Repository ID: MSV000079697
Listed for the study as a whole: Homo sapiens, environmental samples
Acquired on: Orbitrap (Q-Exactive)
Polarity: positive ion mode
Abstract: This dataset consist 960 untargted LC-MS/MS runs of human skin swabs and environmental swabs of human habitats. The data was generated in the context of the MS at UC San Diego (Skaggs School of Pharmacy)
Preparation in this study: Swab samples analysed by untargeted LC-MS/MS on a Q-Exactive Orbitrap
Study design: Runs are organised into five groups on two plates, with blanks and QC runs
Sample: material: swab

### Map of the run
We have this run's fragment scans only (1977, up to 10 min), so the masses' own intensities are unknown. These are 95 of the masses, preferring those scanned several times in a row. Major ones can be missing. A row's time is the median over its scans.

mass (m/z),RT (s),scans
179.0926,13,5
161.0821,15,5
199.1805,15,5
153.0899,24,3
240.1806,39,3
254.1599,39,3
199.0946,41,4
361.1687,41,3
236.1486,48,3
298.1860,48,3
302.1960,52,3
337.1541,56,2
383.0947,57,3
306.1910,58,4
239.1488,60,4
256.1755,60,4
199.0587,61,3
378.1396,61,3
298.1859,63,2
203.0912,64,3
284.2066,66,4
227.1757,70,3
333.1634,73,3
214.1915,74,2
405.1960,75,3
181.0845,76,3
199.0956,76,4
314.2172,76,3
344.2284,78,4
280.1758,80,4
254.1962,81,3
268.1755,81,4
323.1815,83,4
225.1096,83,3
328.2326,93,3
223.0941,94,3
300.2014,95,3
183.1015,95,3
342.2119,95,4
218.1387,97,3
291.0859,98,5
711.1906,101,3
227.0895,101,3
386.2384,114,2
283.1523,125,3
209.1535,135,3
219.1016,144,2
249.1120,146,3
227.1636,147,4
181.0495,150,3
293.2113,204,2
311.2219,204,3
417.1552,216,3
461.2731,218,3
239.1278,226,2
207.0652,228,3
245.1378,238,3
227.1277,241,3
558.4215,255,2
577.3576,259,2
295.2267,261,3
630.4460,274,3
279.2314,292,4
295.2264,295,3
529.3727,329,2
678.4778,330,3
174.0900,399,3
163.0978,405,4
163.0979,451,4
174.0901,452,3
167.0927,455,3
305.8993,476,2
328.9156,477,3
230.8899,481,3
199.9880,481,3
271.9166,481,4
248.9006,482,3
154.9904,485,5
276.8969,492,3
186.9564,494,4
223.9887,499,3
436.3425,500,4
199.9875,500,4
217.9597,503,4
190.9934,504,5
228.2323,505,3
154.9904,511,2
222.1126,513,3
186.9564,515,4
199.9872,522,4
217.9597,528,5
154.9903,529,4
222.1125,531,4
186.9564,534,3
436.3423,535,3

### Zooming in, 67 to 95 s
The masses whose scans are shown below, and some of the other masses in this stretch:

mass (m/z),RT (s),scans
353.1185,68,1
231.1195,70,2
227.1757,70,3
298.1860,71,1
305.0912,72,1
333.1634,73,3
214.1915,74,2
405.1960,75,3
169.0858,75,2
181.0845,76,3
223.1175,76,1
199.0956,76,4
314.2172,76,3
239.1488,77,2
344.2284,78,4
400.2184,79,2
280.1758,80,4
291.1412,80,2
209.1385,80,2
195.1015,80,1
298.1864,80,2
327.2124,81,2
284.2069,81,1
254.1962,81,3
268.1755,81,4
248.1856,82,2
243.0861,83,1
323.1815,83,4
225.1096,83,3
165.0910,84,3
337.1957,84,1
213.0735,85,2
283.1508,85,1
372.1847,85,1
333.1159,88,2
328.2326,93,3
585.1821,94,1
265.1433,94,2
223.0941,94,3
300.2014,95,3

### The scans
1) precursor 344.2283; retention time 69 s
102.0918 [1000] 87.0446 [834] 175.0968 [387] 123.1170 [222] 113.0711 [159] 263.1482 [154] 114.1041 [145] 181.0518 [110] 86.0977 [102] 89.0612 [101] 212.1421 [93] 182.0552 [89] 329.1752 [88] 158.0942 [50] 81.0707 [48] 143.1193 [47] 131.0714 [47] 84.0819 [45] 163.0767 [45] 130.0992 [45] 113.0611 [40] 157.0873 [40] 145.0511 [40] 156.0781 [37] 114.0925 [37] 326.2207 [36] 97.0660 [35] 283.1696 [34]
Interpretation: Tentative composition C14H34NO8+. This scan alone may not settle the call. (p = 0.79).
Peak assignments: 81.0707 = C6H9+; 87.0446 = C4H7O2+; 123.1170 = C9H15+; 131.0714 = C6H11O3+; 175.0968 = C8H15O4+

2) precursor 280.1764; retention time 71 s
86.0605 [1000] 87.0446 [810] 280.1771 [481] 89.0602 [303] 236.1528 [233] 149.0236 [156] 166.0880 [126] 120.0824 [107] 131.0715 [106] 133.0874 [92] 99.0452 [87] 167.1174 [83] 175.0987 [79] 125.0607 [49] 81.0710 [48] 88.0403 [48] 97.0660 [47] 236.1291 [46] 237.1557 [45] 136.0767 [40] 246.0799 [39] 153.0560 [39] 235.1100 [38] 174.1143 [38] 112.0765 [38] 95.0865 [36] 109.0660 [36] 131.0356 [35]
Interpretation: Fragments with one fitting formula: 89.0602 C4H9O2+, 87.0446 C4H7O2+, 86.0605 C4H8NO+. Ranked ion formulas (unconfirmed): C12H26NO6+, score 0.14.

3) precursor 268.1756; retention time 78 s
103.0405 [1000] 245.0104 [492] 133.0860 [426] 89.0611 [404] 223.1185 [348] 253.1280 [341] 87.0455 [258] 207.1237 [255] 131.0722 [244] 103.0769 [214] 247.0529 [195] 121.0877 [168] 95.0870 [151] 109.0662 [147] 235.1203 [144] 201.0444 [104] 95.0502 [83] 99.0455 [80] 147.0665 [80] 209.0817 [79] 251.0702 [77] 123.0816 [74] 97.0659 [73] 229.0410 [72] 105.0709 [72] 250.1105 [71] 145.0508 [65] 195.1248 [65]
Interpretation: Tentative composition C11H26NO6+. This scan alone may not settle the call.

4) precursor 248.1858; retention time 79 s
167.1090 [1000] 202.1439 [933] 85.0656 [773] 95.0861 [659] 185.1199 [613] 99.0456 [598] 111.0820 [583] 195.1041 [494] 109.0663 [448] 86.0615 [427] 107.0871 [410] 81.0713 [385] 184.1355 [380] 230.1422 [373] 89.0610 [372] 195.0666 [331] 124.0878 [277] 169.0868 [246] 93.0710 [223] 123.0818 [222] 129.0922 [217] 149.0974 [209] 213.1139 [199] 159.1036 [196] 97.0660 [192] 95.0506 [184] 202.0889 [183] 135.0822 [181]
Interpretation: Tentative composition C12H26NO4+. Some main peaks are unassigned, so the spectrum may be mixed.

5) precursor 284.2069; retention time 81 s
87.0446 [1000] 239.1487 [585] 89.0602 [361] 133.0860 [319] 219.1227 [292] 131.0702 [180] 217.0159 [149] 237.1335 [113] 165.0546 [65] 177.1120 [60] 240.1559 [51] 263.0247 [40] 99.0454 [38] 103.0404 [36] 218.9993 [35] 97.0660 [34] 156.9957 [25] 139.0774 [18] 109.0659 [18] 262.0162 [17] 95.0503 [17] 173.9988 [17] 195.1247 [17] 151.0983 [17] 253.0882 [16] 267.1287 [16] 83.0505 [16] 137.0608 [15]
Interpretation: Tentative composition C12H30NO6+. (p = 0.63).
Peak assignments: 87.0446 = C4H7O2+; 89.0602 = C4H9O2+; 131.0702 = C6H11O3+; 239.1487 = C10H23O6+ (loss of C2H7N)
Candidates for C12H26O6 [M+NH4]+, with the chance of each: 3,6,9,12,15-Pentaoxaheptadecan-1-ol, CCOCCOCCOCCOCCOCCO (18%); CCOC(COCCOCCOCCO)OCC (in silico) (3%); none of these (79%)

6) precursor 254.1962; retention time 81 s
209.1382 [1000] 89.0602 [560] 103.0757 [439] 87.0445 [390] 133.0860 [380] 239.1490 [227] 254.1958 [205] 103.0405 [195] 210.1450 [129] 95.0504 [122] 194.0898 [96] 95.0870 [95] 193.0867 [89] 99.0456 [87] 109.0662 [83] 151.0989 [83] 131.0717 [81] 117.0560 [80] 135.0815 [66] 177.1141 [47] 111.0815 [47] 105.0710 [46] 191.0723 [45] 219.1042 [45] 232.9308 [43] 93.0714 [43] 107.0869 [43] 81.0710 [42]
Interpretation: Tentative composition C11H28NO5+. (p = 0.62).
Peak assignments: 81.0710 = C6H9+; 87.0445 = C4H7O2+; 89.0602 = C4H9O2+; 103.0757 = C5H11O2+; 105.0710 = C8H9+; 111.0815 = C7H11O+; 135.0815 = C9H11O+; 209.1382 = C9H21O5+ (loss of C2H7N); 254.1958 = C11H28NO5+ precursor

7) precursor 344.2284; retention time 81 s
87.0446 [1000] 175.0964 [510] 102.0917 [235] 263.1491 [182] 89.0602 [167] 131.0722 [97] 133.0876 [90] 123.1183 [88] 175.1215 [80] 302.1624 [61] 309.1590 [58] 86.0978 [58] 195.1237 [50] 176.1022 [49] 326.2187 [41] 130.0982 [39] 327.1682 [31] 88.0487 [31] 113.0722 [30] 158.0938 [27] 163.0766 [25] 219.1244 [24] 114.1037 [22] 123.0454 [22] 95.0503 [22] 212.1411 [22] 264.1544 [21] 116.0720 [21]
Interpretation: Ion formula C14H34NO8+; adduct and structure open. This scan alone may not settle the call. (p = 0.91).
Peak assignments: 87.0446 = C4H7O2+; 89.0602 = C4H9O2+; 175.0964 = C8H15O4+; 195.1237 = C8H19O5+; 263.1491 = C12H23O6+; 326.2187 = C14H32NO7+ (loss of H2O)

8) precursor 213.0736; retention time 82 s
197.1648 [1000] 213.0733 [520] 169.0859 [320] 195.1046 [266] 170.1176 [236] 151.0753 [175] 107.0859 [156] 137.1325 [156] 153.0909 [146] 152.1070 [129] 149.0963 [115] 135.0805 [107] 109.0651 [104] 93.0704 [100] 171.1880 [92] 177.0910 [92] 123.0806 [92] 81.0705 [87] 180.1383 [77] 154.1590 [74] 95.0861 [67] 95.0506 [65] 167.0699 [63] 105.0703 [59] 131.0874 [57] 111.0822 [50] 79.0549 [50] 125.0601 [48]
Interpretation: Tentative composition C8H14NaO5+. This ion alone may not settle the call. Some main peaks are unassigned, so the spectrum may be mixed.

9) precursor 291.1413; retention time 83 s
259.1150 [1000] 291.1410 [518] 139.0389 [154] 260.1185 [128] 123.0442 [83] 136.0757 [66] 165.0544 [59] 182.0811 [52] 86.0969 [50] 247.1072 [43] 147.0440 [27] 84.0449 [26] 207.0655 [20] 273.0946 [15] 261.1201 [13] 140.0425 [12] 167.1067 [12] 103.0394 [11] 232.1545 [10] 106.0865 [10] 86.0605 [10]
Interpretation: Tentative composition C11H24NaO7+. This ion alone may not settle the call. (p = 0.66).
Peak assignments: 123.0442 = C7H7O2+; 139.0389 = C7H7O3+; 259.1150 = C10H20NaO6+ (loss of CH4O); 291.1410 = C11H24NaO7+ precursor

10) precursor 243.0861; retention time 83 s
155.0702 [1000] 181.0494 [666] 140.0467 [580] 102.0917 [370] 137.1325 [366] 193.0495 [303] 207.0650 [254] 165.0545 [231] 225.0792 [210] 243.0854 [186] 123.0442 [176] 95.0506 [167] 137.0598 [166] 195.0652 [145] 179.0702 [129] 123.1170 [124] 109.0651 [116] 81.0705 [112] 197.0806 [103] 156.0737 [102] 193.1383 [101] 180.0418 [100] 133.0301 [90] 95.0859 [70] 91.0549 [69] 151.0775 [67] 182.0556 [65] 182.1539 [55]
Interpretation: Tentatively 2,3-dihydroxy-1-(4-hydroxy-3,5-dimethoxyphenyl)propan-1-one, COc1cc(C(=O)C(O)CO)cc(OC)c1O (C11H14O6, [M+H]+). (p = 0.55).
Peak assignments: 81.0705 = C6H9+; 91.0549 = C7H7+; 95.0859 = C7H11+; 109.0651 = C7H9O+; 123.0442 = C7H7O2+; 137.0598 = C8H9O2+; 140.0467 = C7H8O3+•; 155.0702 = C8H11O3+ (loss of C3H4O3); 165.0545 = C9H9O3+ (loss of C2H6O3); 179.0702 = C10H11O3+ (loss of CH2O2 + H2O); 180.0418 = C9H8O4+•; 181.0494 = C9H9O4+ (loss of C2H6O2); 193.0495 = C10H9O4+; 195.0652 = C10H11O4+ (loss of CH4O2); 197.0806 = C10H13O4+ (loss of CH2O2); 207.0650 = C11H11O4+ (loss of 2 H2O); 243.0854 = C11H15O6+ precursor
Candidates for C11H14O6 [M+H]+, with the chance of each: 2,3-dihydroxy-1-(4-hydroxy-3,5-dimethoxyphenyl)propan-1-one, COc1cc(C(=O)C(O)CO)cc(OC)c1O (55%); methyl 2-hydroxy-2-(4-hydroxy-3,5-dimethoxyphenyl)acetate, COC(=O)C(O)c1cc(OC)c(O)c(OC)c1 (4%); syringylglycerol, COc1cc(C(=O)OCCO)cc(OC)c1O (3%); none of these (38%)

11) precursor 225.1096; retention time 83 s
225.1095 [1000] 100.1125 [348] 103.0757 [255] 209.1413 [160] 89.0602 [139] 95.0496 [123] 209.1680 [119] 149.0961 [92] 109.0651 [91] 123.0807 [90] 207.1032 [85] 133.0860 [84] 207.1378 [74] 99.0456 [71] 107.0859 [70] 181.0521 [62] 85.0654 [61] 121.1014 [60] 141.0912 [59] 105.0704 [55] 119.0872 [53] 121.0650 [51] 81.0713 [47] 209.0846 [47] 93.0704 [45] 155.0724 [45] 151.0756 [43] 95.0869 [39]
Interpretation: Ion C10H18NaO4+, likely [M+Na]+ of C10H18O4; structure open. (p = 0.76).
Peak assignments: 85.0654 = C5H9O+; 89.0602 = C4H9O2+; 93.0704 = C7H9+; 95.0496 = C6H7O+; 103.0757 = C5H11O2+; 105.0704 = C8H9+; 107.0859 = C8H11+; 109.0651 = C7H9O+; 121.0650 = C8H9O+; 121.1014 = C9H13+; 123.0807 = C8H11O+; 141.0912 = C8H13O2+ (loss of C2H5NaO2); 149.0961 = C10H13O+; 151.0756 = C9H11O2+; 225.1095 = C10H18NaO4+ precursor

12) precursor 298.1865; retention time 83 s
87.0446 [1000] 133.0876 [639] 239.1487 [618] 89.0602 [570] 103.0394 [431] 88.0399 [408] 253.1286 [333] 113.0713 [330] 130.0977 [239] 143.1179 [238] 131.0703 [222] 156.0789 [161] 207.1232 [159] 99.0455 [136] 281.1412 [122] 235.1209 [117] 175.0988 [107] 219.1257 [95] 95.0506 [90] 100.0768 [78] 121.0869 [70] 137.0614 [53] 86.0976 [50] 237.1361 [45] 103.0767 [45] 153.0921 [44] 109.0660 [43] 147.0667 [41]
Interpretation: Tentative composition C12H28NO7+. (p = 0.80).
Peak assignments: 87.0446 = C4H7O2+; 89.0602 = C4H9O2+; 103.0394 = C4H7O3+; 109.0660 = C7H9O+; 121.0869 = C5H13O3+; 131.0703 = C6H11O3+; 153.0921 = C9H13O2+; 207.1232 = C9H19O5+ (loss of C3H9NO2); 239.1487 = C10H23O6+ (loss of C2H5NO); 253.1286 = C10H21O7+ (loss of C2H7N)

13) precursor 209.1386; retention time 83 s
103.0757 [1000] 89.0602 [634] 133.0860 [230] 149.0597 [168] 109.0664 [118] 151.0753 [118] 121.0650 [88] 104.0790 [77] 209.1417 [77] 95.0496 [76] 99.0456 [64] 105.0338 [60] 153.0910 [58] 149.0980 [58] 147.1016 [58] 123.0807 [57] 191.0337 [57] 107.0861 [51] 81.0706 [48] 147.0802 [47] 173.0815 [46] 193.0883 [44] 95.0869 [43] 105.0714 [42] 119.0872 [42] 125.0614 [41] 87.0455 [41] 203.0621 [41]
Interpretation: Tentatively COCCOCCOCCOCCO (C9H20O5, [M+H]+). (p = 0.54).
Peak assignments: 81.0706 = C6H9+; 89.0602 = C4H9O2+; 95.0496 = C6H7O+; 103.0757 = C5H11O2+; 107.0861 = C8H11+; 121.0650 = C8H9O+; 123.0807 = C8H11O+; 147.1016 = C7H15O3+ (loss of C2H6O2)
Candidates for C9H20O5 [M+H]+, with the chance of each: COCCOCCOCCOCCO (54%); none of these (46%)

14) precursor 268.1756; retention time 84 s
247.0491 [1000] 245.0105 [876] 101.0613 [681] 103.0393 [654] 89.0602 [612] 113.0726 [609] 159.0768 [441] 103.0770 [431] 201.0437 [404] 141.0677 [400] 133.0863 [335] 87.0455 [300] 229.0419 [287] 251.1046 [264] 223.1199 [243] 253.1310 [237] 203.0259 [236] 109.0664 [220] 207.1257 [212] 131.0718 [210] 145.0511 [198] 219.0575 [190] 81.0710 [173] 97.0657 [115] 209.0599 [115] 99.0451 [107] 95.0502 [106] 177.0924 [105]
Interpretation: Tentative composition C11H26NO6+. This scan alone may not settle the call. Some main peaks are unassigned, so the spectrum may be mixed.

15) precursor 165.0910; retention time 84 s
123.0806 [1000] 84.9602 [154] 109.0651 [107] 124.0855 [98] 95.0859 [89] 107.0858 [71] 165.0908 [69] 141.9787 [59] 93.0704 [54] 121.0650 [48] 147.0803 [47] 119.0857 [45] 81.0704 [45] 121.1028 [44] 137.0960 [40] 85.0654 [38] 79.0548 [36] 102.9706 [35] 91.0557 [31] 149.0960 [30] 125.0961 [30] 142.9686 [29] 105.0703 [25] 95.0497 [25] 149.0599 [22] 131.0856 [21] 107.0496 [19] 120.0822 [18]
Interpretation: Ion C10H13O2+, likely [M+H]+ of C10H12O2; structure open. (p = 0.83).
Peak assignments: 81.0704 = C6H9+ (loss of C4H4O2); 93.0704 = C7H9+ (loss of C3H4O2); 95.0859 = C7H11+ (loss of C3H2O2); 107.0858 = C8H11+ (loss of C2H2O2); 109.0651 = C7H9O+ (loss of C3H4O); 119.0857 = C9H11+ (loss of CH2O2); 121.0650 = C8H9O+ (loss of C2H4O); 123.0806 = C8H11O+ (loss of C2H2O); 147.0803 = C10H11O+ (loss of H2O); 165.0908 = C10H13O2+ precursor

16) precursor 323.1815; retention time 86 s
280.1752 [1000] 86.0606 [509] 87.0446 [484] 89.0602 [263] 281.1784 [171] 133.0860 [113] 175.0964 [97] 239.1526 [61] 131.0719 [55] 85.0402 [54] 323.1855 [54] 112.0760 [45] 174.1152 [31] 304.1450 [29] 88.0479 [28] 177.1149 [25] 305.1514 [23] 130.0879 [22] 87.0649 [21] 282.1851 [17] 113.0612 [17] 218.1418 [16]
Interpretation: Losses from the precursor: HNCO to 280.1752. Fragments with one fitting formula: 89.0602 C4H9O2+, 87.0446 C4H7O2+, 86.0606 C4H8NO+, 85.0402 C3H5N2O+. Ranked ion formulas (unconfirmed): C13H27N2O7+, score 0.32.

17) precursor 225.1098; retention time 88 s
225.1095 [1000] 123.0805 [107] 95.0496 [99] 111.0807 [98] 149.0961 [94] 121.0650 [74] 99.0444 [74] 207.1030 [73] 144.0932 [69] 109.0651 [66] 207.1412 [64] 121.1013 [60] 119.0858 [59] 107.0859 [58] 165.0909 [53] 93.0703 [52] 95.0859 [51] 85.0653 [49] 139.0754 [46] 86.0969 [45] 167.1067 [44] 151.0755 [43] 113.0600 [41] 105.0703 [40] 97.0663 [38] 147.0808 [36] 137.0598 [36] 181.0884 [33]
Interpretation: Fragments with one fitting formula: 113.0600 C6H9O2+, 111.0807 C7H11O+, 99.0444 C5H7O2+, 95.0859 C7H11+, 86.0969 C5H12N+, 85.0653 C5H9O+.

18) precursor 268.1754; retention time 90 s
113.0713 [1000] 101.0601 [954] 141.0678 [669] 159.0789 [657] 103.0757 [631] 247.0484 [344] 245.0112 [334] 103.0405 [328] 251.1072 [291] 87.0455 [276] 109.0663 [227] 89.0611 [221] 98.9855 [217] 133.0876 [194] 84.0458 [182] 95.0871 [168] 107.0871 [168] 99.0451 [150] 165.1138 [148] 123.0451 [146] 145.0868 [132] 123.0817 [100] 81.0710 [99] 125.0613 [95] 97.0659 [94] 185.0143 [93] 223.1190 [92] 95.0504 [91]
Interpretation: Ion C11H26NO6+, likely [M+NH4]+ of C11H22O6; structure open. Some main peaks are unassigned, so the spectrum may be mixed.

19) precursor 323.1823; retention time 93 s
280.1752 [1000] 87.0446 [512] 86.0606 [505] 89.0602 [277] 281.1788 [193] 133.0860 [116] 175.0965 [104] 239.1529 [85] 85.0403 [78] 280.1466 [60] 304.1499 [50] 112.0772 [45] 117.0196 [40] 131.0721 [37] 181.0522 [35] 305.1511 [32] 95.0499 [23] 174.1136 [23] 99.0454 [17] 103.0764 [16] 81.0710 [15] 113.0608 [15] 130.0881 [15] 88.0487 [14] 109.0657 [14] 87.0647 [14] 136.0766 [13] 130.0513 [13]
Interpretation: Fragments with one fitting formula: 89.0602 C4H9O2+, 87.0446 C4H7O2+, 86.0606 C4H8NO+, 85.0403 C3H5N2O+.

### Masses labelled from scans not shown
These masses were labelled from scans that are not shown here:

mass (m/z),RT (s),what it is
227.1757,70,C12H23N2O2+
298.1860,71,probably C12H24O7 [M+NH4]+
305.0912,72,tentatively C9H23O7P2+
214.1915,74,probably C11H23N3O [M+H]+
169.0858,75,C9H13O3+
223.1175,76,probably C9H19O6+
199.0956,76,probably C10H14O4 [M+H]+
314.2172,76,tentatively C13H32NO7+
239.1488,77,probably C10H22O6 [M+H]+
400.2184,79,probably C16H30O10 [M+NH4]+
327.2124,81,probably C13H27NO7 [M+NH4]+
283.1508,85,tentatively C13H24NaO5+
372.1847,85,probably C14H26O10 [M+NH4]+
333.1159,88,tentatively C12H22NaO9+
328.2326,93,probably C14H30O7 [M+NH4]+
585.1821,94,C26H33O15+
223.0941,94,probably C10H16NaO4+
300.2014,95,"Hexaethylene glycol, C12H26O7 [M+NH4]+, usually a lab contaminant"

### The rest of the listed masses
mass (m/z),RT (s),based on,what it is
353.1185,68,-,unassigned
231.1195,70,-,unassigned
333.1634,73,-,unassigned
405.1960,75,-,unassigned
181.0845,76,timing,probably [M+H-H2O]+ of the molecule that gives 199.0956 (C10H14O4)
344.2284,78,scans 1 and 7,tentatively C14H34NO8+
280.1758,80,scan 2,unassigned
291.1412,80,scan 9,tentatively C11H24NaO7+
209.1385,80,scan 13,"tentatively COCCOCCOCCOCCO, C9H20O5 [M+H]+, usually a lab contaminant"
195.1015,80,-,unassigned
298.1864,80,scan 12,"tentatively C12H28NO7+, in a PEG-type series, so probably a contaminant"
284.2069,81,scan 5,tentatively C12H30NO6+
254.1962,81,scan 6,tentatively C11H28NO5+
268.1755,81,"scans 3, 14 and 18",probably C11H22O6 [M+NH4]+ (the spectrum may be mixed)
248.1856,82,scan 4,tentatively C12H26NO4+ (the spectrum may be mixed)
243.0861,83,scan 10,"tentatively 2,3-dihydroxy-1-(4-hydroxy-3,5-dimethoxyphenyl)propan-1-one, C11H14O6 [M+H]+"
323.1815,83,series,"probably a PEG-type polymer or detergent, one of a series 44.026 Da apart in neutral mass"
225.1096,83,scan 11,probably C10H18O4 [M+Na]+
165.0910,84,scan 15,probably C10H12O2 [M+H]+
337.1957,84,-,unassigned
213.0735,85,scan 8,tentatively C8H14NaO5+ (the spectrum may be mixed)
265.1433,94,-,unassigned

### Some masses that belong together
- At 76 s, 2 masses probably come from one molecule, C10H14O4: 199.0956 [M+H]+ and 181.0845 [M+H-H2O]+.